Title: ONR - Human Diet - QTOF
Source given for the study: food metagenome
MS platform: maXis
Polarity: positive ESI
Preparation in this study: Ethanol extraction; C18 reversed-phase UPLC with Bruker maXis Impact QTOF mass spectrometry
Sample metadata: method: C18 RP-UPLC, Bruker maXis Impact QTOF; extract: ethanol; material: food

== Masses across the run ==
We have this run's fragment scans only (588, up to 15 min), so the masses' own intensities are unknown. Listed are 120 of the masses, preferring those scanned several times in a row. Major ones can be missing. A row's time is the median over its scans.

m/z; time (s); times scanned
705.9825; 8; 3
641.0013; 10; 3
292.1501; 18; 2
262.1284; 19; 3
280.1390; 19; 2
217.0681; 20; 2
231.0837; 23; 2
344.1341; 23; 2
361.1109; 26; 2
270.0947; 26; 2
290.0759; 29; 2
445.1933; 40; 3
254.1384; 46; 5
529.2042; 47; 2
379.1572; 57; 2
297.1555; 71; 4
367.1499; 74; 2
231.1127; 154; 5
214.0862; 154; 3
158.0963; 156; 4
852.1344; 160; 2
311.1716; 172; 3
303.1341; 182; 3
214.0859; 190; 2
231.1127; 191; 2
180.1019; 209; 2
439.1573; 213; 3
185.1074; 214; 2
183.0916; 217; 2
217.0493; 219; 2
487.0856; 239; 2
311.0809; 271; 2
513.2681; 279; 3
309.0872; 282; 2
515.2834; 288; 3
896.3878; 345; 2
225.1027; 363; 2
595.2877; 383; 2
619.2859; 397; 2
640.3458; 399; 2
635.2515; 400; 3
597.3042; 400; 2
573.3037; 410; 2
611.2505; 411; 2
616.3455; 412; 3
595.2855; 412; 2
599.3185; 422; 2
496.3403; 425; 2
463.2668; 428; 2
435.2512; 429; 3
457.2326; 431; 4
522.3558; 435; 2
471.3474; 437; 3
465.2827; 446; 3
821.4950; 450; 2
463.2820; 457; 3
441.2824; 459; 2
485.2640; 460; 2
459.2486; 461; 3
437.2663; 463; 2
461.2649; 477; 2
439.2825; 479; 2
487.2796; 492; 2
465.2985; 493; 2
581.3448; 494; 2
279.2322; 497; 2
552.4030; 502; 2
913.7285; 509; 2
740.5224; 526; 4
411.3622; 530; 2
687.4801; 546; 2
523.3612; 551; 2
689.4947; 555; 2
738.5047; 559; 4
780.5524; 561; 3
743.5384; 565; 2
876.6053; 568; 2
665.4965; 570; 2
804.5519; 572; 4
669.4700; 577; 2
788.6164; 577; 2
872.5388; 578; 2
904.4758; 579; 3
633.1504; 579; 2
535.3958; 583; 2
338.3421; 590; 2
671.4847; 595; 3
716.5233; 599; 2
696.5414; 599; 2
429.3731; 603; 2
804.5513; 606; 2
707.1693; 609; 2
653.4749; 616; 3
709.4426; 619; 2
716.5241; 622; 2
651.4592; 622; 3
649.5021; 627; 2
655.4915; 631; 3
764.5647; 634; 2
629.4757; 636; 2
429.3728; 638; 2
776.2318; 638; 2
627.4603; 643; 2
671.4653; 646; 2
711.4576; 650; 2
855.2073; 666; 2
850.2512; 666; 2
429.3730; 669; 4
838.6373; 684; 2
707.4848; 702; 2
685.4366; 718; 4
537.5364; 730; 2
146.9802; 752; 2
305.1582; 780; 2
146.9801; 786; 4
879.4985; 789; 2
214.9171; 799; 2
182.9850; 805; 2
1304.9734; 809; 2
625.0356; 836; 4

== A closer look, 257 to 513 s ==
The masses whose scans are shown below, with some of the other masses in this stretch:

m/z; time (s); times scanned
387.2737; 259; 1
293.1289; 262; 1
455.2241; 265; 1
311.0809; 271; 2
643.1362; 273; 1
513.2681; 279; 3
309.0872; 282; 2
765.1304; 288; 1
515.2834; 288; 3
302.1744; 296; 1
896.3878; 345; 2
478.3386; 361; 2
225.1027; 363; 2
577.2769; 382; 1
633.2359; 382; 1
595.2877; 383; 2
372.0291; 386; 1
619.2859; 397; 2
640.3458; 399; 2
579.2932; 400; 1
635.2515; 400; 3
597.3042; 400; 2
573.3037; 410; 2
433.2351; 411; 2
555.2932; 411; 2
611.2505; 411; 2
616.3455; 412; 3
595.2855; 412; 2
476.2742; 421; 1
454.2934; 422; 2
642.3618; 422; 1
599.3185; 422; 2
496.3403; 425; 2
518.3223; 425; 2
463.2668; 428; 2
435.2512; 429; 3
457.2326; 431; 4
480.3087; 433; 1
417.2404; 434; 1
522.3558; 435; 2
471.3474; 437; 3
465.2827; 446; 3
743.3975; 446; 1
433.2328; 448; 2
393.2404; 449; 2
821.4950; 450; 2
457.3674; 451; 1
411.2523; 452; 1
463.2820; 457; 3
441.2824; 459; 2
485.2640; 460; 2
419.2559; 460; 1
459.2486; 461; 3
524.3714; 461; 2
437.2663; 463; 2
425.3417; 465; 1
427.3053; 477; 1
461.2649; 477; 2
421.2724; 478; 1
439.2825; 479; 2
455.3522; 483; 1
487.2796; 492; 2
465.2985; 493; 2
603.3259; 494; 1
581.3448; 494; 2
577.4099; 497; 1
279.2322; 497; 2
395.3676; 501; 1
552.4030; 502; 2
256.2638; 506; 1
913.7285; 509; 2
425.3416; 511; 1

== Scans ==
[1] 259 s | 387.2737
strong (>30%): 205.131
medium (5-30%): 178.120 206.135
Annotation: The ion is C20H36N4NaO2+. Estimated probability 0.98.
Peak formulas, by exact mass:
  178.120 = C9H17NNaO+
  205.131 = C10H18N2NaO+ (C10H18N2O lost)

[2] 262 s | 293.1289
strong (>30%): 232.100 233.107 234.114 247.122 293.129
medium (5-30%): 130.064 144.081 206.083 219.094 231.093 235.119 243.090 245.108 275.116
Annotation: C18H17N2O2+; most likely C18H16N2O2 as [M+H]+. No structure assigned. Estimated probability 0.94.
Peak formulas, by exact mass:
  130.064 = C9H8N+ (C9H9NO2 lost)
  144.081 = C10H10N+ (C8H7NO2 lost)
  232.100 = C16H12N2+•
  233.107 = C16H13N2+ (C2H4O2 lost)
  234.114 = C16H14N2+•
  245.108 = C17H13N2+ (CH4O2 lost)
  293.129 = C18H17N2O2+ precursor

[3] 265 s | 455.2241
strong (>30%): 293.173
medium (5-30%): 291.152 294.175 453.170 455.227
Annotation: C21H36NaO9+; most likely C21H36O9 as [M+Na]+. No structure assigned. This scan alone may not settle the call. Estimated probability 0.76.
Candidates for C21H36O9 [M+Na]+, with the chance of each:
  Glucosyl (2E,6E,10x)-10,11-dihydroxy-2,6-farnesadienoate, CC(=CC(=O)OC1OC(CO)C(O)C(O)C1O)CCC=C(C)CCC(O)C(C)(C)O 0.12
  other 0.88
Peak formulas, by exact mass:
  293.173 = C15H26NaO4+ (C6H10O5 lost)
  455.227 = C21H36NaO9+ precursor

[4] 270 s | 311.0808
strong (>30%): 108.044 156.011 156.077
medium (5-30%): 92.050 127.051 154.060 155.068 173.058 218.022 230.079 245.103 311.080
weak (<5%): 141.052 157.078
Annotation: Likely Sulfadimethoxine, COc1cc(NS(=O)(=O)c2ccc(N)cc2)nc(OC)n1 (C12H14N4O4S, [M+H]+). Estimated probability 0.79.
Candidates for C12H14N4O4S [M+H]+, with the chance of each:
  Sulfadimethoxine, COc1cc(NS(=O)(=O)c2ccc(N)cc2)nc(OC)n1 0.79
  sulphamoprine, COc1cc(OC)nc(NS(=O)(=O)c2ccc(N)cc2)n1 0.09
  Sulfadoxine, COc1ncnc(NS(=O)(=O)c2ccc(N)cc2)c1OC 0.05
  other 0.07
Peak formulas, by exact mass:
  92.050 = C6H6N+ from *c1ccc(N)cc1
  108.044 = C6H6NO+
  127.051 = C5H7N2O2+ (C7H8N2O2S lost)
  154.060 = C6H8N3O2+ from *Nc1cc(OC)nc(OC)n1
  156.011 = C6H6NO2S+ from *S(=O)(=O)c1ccc(N)cc1
  156.077 = C6H10N3O2+ from *Nc1cc(OC)nc(OC)n1
  218.022 = C6H8N3O4S+ from *S(=O)(=O)Nc1cc(OC)nc(OC)n1
  245.103 = C12H13N4O2+ (H2O2S lost)
  311.080 = C12H15N4O4S+ precursor

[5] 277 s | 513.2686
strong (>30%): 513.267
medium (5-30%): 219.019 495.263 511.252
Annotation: Tentative composition C25H38N4NaO6+.

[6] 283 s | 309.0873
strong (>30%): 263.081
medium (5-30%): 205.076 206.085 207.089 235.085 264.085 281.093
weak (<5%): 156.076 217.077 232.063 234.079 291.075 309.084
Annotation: Likely Flazin, O=C(O)c1cc2c([nH]c3ccccc32)c(-c2ccc(CO)o2)n1 (C17H12N2O4, [M+H]+). Estimated probability 0.81. Likely class: Harmala alkaloids.
Candidates for C17H12N2O4 [M+H]+, with the chance of each:
  Flazin, O=C(O)c1cc2c([nH]c3ccccc32)c(-c2ccc(CO)o2)n1 0.81
  other 0.19
Peak formulas, by exact mass:
  205.076 = C14H9N2+ (C3H4O4 lost)
  263.081 = C16H11N2O2+ (CH2O2 lost)
  309.084 = C17H13N2O4+ precursor

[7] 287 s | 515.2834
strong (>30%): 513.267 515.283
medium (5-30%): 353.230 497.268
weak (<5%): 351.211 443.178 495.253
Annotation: The ion is C24H44NaO10+. This scan alone may not settle the call.

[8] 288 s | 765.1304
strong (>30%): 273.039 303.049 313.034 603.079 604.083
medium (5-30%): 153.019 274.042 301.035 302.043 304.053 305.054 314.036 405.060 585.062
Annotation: C36H29O19+; most likely C36H28O19 as [M+H]+. No structure assigned. Estimated probability 0.94.
Candidates for C36H28O19 [M+H]+, with the chance of each:
  O=C1c2c(O)cc(O)cc2OC2(c3ccc(OC4OC(CO)C(O)C(O)C4O)c(O)c3)Oc3ccc(-c4oc5cc(O)cc(O)c5c(=O)c4O)cc3OC12O 0.06
  O=C1c2c(O)cc(O)cc2OC2(c3ccc(O)c(O)c3)OC12c1c(O)cc(O)c2c(=O)c(O)c(-c3ccc(OC4OC(CO)C(O)C(O)C4O)c(O)c3)oc12 0.05
  O=C1c2c(O)cc(O)cc2OC2(c3ccc(O)c(O)c3)Oc3ccc(-c4oc5cc(O)cc(O)c5c(=O)c4OC4OC(CO)C(O)C(O)C4O)cc3OC12O (in silico) 0.03
  other 0.86
Peak formulas, by exact mass:
  153.019 = C7H5O4+
  273.039 = C14H9O6+
  301.035 = C15H9O7+
  302.043 = C15H10O7+•
  303.049 = C15H11O7+
  313.034 = C16H9O7+
  405.060 = C22H13O8+
  603.079 = C30H19O14+ (C6H10O5 lost)

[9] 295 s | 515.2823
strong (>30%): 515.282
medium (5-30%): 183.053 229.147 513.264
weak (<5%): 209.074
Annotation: The ion is C24H44NaO10+. This scan alone may not settle the call.

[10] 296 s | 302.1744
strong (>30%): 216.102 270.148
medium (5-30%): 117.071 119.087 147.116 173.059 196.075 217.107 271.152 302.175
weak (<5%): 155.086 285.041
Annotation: Likely Spirotetramat BYI08330-enol, COC1CCC2(CC1)NC(=O)C(c1cc(C)ccc1C)=C2O (C18H23NO3, [M+H]+). Estimated probability 0.81.
Candidates for C18H23NO3 [M+H]+, with the chance of each:
  Spirotetramat BYI08330-enol, COC1CCC2(CC1)NC(=O)C(c1cc(C)ccc1C)=C2O 0.81
  COC1CCC2(C1)NC(=O)C(c1c(C)cc(C)cc1C)C2=O 0.05
  other 0.14
Peak formulas, by exact mass:
  117.071 = C9H9+ (C9H15NO3 lost)
  147.116 = C11H15+ (C7H9NO3 lost)
  155.086 = C12H11+ (C6H13NO3 lost)
  173.059 = C11H9O2+ (C7H15NO lost)
  216.102 = C13H14NO2+ (C5H10O lost)
  270.148 = C17H20NO2+ (CH4O lost)
  302.175 = C18H24NO3+ precursor

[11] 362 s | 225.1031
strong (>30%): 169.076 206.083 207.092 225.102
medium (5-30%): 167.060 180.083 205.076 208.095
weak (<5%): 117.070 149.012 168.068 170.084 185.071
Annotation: The ion is C14H13N2O+. Estimated probability 1.00.
Peak formulas, by exact mass:
  167.060 = C11H7N2+ (C3H6O lost)
  169.076 = C11H9N2+ (C3H4O lost)
  207.092 = C14H11N2+ (H2O lost)
  225.102 = C14H13N2O+ precursor

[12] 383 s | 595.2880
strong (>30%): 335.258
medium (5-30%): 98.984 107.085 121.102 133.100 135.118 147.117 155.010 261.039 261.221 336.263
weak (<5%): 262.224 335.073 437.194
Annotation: Likely the lipid LPI 18:3 (C27H47O12P, [M+H]+). Estimated probability 0.77.
Peak formulas, by exact mass:
  98.984 = H4O4P+
  107.085 = C8H11+
  121.102 = C9H13+
  133.100 = C10H13+
  147.117 = C11H15+
  155.010 = C3H8O5P+
  261.039 = C13H9O6+
  261.221 = C18H29O+
  335.073 = C9H20O11P+
  335.258 = C21H35O3+
  437.194 = C19H34O9P+ (C8H14O3 lost)

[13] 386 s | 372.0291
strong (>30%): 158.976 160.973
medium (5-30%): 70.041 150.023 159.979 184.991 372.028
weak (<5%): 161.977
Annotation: Tentatively Tetraconazole, FC(F)C(F)(F)OCC(Cn1cncn1)c1ccc(Cl)cc1Cl (C13H11Cl2F4N3O, [M+H]+). Estimated probability 0.51.
Candidates for C13H11Cl2F4N3O [M+H]+, with the chance of each:
  Tetraconazole, FC(F)C(F)(F)OCC(Cn1cncn1)c1ccc(Cl)cc1Cl 0.51
  other 0.49
Peak formulas, by exact mass:
  150.023 = C4H6ClFN3+
  160.973 = C2HClF3N2O+
  372.028 = C13H12Cl2F4N3O+ precursor

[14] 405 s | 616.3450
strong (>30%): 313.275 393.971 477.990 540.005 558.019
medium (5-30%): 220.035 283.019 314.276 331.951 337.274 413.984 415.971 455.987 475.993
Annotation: The ion is C27H55NO12P+. Some main peaks are unassigned, so the spectrum may be mixed.

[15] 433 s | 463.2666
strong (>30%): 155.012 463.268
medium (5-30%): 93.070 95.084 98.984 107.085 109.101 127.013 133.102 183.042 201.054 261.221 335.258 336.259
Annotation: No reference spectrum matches. No confident formula. Small ions: 109.101 C8H13+, 107.085 C8H11+, 93.070 C7H9+.

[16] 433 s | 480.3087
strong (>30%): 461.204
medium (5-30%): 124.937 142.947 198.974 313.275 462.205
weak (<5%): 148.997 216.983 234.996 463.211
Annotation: The ion is C23H47NO7P+. This scan alone may not settle the call. Some main peaks are unassigned, so the spectrum may be mixed.

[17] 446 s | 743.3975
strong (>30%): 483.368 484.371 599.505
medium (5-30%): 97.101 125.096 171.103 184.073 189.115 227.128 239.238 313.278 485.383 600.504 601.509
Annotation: Tentatively the lipid PI 25:1;O2 (C34H63O15P, [M+H]+). Estimated probability 0.65.
Peak formulas, by exact mass:
  97.101 = C7H13+
  125.096 = C8H13O+
  227.128 = C12H19O4+
  483.368 = C28H51O6+
  485.383 = C28H53O6+

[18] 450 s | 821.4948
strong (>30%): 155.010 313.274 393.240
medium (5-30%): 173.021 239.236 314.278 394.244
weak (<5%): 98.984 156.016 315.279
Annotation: Tentative composition C38H79O14P2+. Estimated probability 0.87.
Peak formulas, by exact mass:
  98.984 = H4O4P+
  155.010 = C3H8O5P+
  173.021 = C3H10O6P+
  239.236 = C16H31O+
  313.274 = C19H37O3+
  393.240 = C19H38O6P+

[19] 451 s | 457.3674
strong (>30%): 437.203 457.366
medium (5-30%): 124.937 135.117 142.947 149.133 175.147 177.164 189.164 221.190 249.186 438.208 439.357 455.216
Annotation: C30H49O3+; most likely C30H48O3 as [M+H]+. No structure assigned.

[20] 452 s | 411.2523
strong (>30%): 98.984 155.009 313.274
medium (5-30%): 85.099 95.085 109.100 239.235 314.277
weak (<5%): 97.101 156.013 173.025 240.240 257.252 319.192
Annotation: Tentatively the lipid LPA 16:0 (C19H39O7P, [M+H]+). Another ion of the same compound would help confirm this. Estimated probability 0.61.
Peak formulas, by exact mass:
  95.085 = C7H11+
  98.984 = H4O4P+
  155.009 = C3H8O5P+
  313.274 = C19H37O3+ (H3PO4 lost)

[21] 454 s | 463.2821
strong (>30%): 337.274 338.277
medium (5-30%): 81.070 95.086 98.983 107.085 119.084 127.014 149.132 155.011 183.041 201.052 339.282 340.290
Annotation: Tentatively CCCCCC=CCC=CCCCCCCCC(=O)OCC(O)COP(=O)(O)OCC or a related isomer (C23H43O7P, [M+H]+). Estimated probability 0.52. Likely class: Glycerophospholipids.
Candidates for C23H43O7P [M+H]+, with the chance of each:
  CCCCCC=CCC=CCCCCCCCC(=O)OCC(O)COP(=O)(O)OCC 0.41
  CCCCCC=CCC=CCCCCCCCC(=O)OC(CO)COP(=O)(O)OCC (in silico) 0.05
  other 0.54
Peak formulas, by exact mass:
  81.070 = C6H9+
  95.086 = C7H11+
  98.983 = H4O4P+
  107.085 = C8H11+
  149.132 = C11H17+
  155.011 = C3H8O5P+
  183.041 = C5H12O5P+
  201.052 = C5H14O6P+
  337.274 = C21H37O3+ (C2H7O4P lost)

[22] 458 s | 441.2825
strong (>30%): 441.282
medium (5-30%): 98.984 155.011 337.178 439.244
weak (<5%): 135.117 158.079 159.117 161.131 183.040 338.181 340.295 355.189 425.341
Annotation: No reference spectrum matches. No confident formula. Small ions: 159.117 C12H15+, 135.117 C10H15+.

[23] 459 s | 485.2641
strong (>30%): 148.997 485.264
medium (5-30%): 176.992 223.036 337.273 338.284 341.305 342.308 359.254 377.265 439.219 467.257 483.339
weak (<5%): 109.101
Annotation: Elutes with scan 21, and the two masses fit one molecule, C23H43O7P, as [M+H]+ there and [M+Na]+ here. Tentatively CCCCCC=CCC=CCCCCCCCC(=O)OCC(O)COP(=O)(O)OCC or a related isomer (C23H43O7P, [M+Na]+). Estimated probability 0.53.
Peak formulas, by exact mass:
  109.101 = C8H13+
  148.997 = C2H7NaO4P+
  176.992 = C3H7NaO5P+
  337.273 = C21H37O3+ (C2H6NaO4P lost)
  341.305 = C21H41O3+ (C2H2NaO4P lost)
  377.265 = C21H38NaO4+ (C2H5O3P lost)
  485.264 = C23H43NaO7P+ precursor

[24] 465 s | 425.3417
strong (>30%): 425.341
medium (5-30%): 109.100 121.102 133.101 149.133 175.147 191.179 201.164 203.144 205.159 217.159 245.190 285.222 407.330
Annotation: C29H45O2+; most likely C29H44O2 as [M+H]+. No structure assigned. Estimated probability 0.82.
Peak formulas, by exact mass:
  121.102 = C9H13+
  133.101 = C10H13+
  149.133 = C11H17+
  191.179 = C14H23+
  201.164 = C15H21+
  203.144 = C14H19O+
  205.159 = C14H21O+
  217.159 = C15H21O+
  245.190 = C17H25O+ (C12H20O lost)
  285.222 = C20H29O+ (C9H16O lost)
  407.330 = C29H43O+ (H2O lost)
  425.341 = C29H45O2+ precursor

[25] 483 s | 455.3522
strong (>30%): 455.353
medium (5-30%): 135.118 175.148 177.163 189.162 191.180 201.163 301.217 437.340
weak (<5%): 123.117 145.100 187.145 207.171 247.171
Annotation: C30H47O3+; most likely C30H46O3 as [M+H]+. No structure assigned.

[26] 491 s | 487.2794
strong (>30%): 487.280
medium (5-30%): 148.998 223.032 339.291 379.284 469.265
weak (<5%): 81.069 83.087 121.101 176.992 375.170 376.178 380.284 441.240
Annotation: The ion is C23H45NaO7P+. This scan alone may not settle the call.

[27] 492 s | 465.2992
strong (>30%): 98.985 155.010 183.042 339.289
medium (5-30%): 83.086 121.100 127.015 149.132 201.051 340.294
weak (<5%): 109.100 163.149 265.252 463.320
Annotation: Tentatively CCCCCCCCC=CCCCCCCCC(=O)OCC(O)COP(=O)(O)OCC or a related isomer (C23H45O7P, [M+H]+). Estimated probability 0.51. Likely class: Glycerophospholipids.
Peak formulas, by exact mass:
  83.086 = C6H11+
  98.985 = H4O4P+
  127.015 = C2H8O4P+
  149.132 = C11H17+
  155.010 = C3H8O5P+
  163.149 = C12H19+
  183.042 = C5H12O5P+
  265.252 = C18H33O+
  339.289 = C21H39O3+ (C2H7O4P lost)

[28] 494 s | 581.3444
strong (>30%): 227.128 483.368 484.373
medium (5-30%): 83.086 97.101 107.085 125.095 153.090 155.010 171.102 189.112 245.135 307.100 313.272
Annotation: Tentatively the lipid PA 25:1;O2 (C28H53O10P, [M+H]+). Estimated probability 0.96.
Peak formulas, by exact mass:
  83.086 = C6H11+
  97.101 = C7H13+
  107.085 = C8H11+
  125.095 = C8H13O+
  153.090 = C9H13O2+
  155.010 = C3H8O5P+
  171.102 = C9H15O3+
  189.112 = C9H17O4+
  227.128 = C12H19O4+
  483.368 = C28H51O6+ (H3PO4 lost)

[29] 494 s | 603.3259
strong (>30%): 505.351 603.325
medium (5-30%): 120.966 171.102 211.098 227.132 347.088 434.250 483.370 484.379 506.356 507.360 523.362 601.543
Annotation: Elutes with scan 28, and together they fit one molecule, C28H53O10P, as [M+H]+ there and [M+Na]+ here. Tentatively the lipid PA 25:1;O2 (C28H53O10P, [M+Na]+). Estimated probability 0.62.
Peak formulas, by exact mass:
  171.102 = C9H15O3+
  347.088 = C12H21NaO8P+
  505.351 = C28H50NaO6+ (H3PO4 lost)
  523.362 = C28H52NaO7+ (HPO3 lost)
  603.325 = C28H53NaO10P+ precursor

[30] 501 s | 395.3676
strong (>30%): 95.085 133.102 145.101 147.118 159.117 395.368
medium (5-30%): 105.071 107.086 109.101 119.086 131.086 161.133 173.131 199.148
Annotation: Tentative composition C29H47+. Estimated probability 0.88. Likely class: Steroids and steroid derivatives.
Candidates, with the chance of each:
  Ikshusterol, CCC(CCC(C)C1CCC2C3C(O)C=C4CC(O)CCC4(C)C3CCC12C)C(C)C as [M+H-2H2O]+ 0.19
  Stigmast-4-ene-3,6-diol, CCC(CCC(C)C1CCC2C3CC(O)C4=CC(O)CCC4(C)C3CCC12C)C(C)C as [M+H-2H2O]+ 0.04
  CCC(CCC(C)C1CCC2C3C=CC4=CC=CCC4(C)C3CCC12C)C(C)C as [M+H]+ 0.04
  other 0.73
Peak formulas, by exact mass:
  95.085 = C7H11+
  105.071 = C8H9+
  107.086 = C8H11+
  109.101 = C8H13+
  119.086 = C9H11+
  131.086 = C10H11+
  133.102 = C10H13+
  145.101 = C11H13+
  147.118 = C11H15+
  159.117 = C12H15+
  199.148 = C15H19+ (C14H28 lost)
  395.368 = C29H47+ precursor

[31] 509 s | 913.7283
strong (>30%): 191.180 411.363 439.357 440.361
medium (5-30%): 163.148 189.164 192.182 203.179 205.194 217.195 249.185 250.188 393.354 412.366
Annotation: The ion is C60H97O6+. Estimated probability 0.96.
Peak formulas, by exact mass:
  163.148 = C12H19+
  189.164 = C14H21+
  191.180 = C14H23+
  203.179 = C15H23+
  217.195 = C16H25+
  249.185 = C16H25O2+
  411.363 = C29H47O+
  439.357 = C30H47O2+

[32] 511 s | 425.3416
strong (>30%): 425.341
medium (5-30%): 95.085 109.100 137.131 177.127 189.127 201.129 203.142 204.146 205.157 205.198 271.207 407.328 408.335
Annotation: Tentative composition C29H45O2+. This scan alone may not settle the call.

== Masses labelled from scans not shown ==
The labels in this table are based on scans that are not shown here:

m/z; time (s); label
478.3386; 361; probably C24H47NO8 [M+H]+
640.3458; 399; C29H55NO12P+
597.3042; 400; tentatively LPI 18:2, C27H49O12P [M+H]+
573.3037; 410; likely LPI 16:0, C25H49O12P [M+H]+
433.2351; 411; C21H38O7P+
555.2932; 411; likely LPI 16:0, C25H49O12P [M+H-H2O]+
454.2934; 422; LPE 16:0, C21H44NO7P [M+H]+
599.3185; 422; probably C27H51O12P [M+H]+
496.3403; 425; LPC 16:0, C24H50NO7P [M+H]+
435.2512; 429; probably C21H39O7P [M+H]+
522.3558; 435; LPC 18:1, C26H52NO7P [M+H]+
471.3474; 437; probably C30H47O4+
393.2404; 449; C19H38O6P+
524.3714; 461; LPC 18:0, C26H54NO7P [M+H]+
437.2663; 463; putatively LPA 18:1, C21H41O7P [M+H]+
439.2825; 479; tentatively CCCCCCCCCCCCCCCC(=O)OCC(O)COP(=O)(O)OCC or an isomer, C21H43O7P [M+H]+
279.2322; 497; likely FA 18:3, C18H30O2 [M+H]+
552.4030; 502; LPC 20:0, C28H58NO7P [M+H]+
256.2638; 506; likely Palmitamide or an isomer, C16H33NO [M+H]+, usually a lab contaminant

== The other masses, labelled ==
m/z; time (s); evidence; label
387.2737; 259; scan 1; C20H36N4NaO2+
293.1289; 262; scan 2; probably C18H16N2O2 [M+H]+
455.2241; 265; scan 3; probably C21H36O9 [M+Na]+
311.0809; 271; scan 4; likely Sulfadimethoxine, C12H14N4O4S [M+H]+, often an added standard
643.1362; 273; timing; probably [2M+Na]+ of the molecule that gives 311.0809 (likely Sulfadimethoxine), often an added standard
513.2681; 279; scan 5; tentatively C25H38N4NaO6+
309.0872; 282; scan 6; likely Flazin, C17H12N2O4 [M+H]+
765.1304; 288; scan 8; probably C36H28O19 [M+H]+
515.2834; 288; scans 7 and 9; probably C24H44NaO10+
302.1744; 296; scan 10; likely Spirotetramat BYI08330-enol, C18H23NO3 [M+H]+
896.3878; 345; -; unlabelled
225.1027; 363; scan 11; C14H13N2O+
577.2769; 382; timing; probably [M+H-H2O]+ of the molecule that gives 595.2877 (likely LPI 18:3)
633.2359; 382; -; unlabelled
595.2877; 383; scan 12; likely LPI 18:3, C27H47O12P [M+H]+
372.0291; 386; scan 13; tentatively Tetraconazole, C13H11Cl2F4N3O [M+H]+
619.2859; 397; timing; probably [M+Na]+ of the molecule that gives 597.3042 (tentatively LPI 18:2)
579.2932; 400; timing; probably [M+H-H2O]+ of the molecule that gives 597.3042 (tentatively LPI 18:2)
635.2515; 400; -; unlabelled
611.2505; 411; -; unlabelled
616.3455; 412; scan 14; probably C27H55NO12P+ (the spectrum may be mixed)
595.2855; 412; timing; probably [M+Na]+ of the molecule that gives 573.3037 (likely LPI 16:0)
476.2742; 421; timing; probably [M+Na]+ of the molecule that gives 454.2934 (LPE 16:0)
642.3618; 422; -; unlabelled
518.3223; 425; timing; probably [M+Na]+ of the molecule that gives 496.3403 (LPC 16:0)
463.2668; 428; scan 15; unlabelled
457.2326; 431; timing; probably [M+Na]+ of the molecule that gives 435.2512 (C21H39O7P)
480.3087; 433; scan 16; probably C23H47NO7P+ (the spectrum may be mixed)
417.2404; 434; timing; probably [M+H-H2O]+ of the molecule that gives 435.2512 (C21H39O7P)
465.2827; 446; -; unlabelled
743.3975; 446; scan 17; tentatively PI 25:1;O2, C34H63O15P [M+H]+
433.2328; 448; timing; probably [M+Na]+ of the molecule that gives 411.2523 (tentatively LPA 16:0)
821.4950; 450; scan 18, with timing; probably [2M+H]+ of the molecule that gives 411.2523 (tentatively LPA 16:0)
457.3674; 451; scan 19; probably C30H48O3 [M+H]+
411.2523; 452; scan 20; tentatively LPA 16:0, C19H39O7P [M+H]+
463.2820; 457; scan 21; tentatively CCCCCC=CCC=CCCCCCCCC(=O)OCC(O)COP(=O)(O)OCC or an isomer, C23H43O7P [M+H]+
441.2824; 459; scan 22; unlabelled
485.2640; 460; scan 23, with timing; probably [M+Na]+ of the molecule that gives 463.2820 (tentatively CCCCCC=CCC=CCCCCCCCC(=O)OCC(O)COP(=O)(O)OCC or an isomer)
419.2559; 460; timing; probably [M+H-H2O]+ of the molecule that gives 437.2663 (putatively LPA 18:1)
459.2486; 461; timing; probably [M+Na]+ of the molecule that gives 437.2663 (putatively LPA 18:1)
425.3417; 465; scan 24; probably C29H44O2 [M+H]+
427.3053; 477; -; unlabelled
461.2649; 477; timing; probably [M+Na]+ of the molecule that gives 439.2825 (tentatively CCCCCCCCCCCCCCCC(=O)OCC(O)COP(=O)(O)OCC or an isomer)
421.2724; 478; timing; probably [M+H-H2O]+ of the molecule that gives 439.2825 (tentatively CCCCCCCCCCCCCCCC(=O)OCC(O)COP(=O)(O)OCC or an isomer)
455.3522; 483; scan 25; probably C30H46O3 [M+H]+
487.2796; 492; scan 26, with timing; probably [M+Na]+ of the molecule that gives 465.2985 (tentatively CCCCCCCCC=CCCCCCCCC(=O)OCC(O)COP(=O)(O)OCC or an isomer)
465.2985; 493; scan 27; tentatively CCCCCCCCC=CCCCCCCCC(=O)OCC(O)COP(=O)(O)OCC or an isomer, C23H45O7P [M+H]+
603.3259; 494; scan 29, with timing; probably [M+Na]+ of the molecule that gives 581.3448 (tentatively PA 25:1;O2)
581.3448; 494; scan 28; tentatively PA 25:1;O2, C28H53O10P [M+H]+
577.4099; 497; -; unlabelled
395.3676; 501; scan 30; tentatively C29H47+
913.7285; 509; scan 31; C60H97O6+
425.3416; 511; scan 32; tentatively C29H45O2+

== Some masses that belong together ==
- At 271 s, 2 masses probably come from one molecule, likely Sulfadimethoxine (C12H14N4O4S), often an added standard: 311.0809 [M+H]+ and 643.1362 [2M+Na]+.
- At 383 s, 2 masses probably come from one molecule, likely LPI 18:3 (C27H47O12P): 595.2877 [M+H]+ and 577.2769 [M+H-H2O]+.
- At 400 s, 3 masses probably come from one molecule, tentatively LPI 18:2 (C27H49O12P): 597.3042 [M+H]+, 619.2859 [M+Na]+ and 579.2932 [M+H-H2O]+.
- At 410 s, 2 masses probably come from one molecule, likely LPI 16:0 (C25H49O12P): 573.3037 [M+H]+ and 595.2855 [M+Na]+.
- At 422 s, 2 masses probably come from one molecule, LPE 16:0 (C21H44NO7P): 454.2934 [M+H]+ and 476.2742 [M+Na]+.
- At 425 s, 2 masses probably come from one molecule, LPC 16:0 (C24H50NO7P): 496.3403 [M+H]+ and 518.3223 [M+Na]+.
- At 429 s, 3 masses probably come from one molecule, C21H39O7P: 435.2512 [M+H]+, 457.2326 [M+Na]+ and 417.2404 [M+H-H2O]+.
- At 452 s, 3 masses probably come from one molecule, tentatively LPA 16:0 (C19H39O7P): 411.2523 [M+H]+, 433.2328 [M+Na]+ and 821.4950 [2M+H]+.
- At 457 s, 2 masses probably come from one molecule, tentatively CCCCCC=CCC=CCCCCCCCC(=O)OCC(O)COP(=O)(O)OCC or an isomer (C23H43O7P): 463.2820 [M+H]+ and 485.2640 [M+Na]+.
- At 463 s, 3 masses probably come from one molecule, putatively LPA 18:1 (C21H41O7P): 437.2663 [M+H]+, 459.2486 [M+Na]+ and 419.2559 [M+H-H2O]+.
- At 479 s, 3 masses probably come from one molecule, tentatively CCCCCCCCCCCCCCCC(=O)OCC(O)COP(=O)(O)OCC or an isomer (C21H43O7P): 439.2825 [M+H]+, 461.2649 [M+Na]+ and 421.2724 [M+H-H2O]+.
- At 493 s, 2 masses probably come from one molecule, tentatively CCCCCCCCC=CCCCCCCCC(=O)OCC(O)COP(=O)(O)OCC or an isomer (C23H45O7P): 465.2985 [M+H]+ and 487.2796 [M+Na]+.
- At 494 s, 2 masses probably come from one molecule, tentatively PA 25:1;O2 (C28H53O10P): 581.3448 [M+H]+ and 603.3259 [M+Na]+.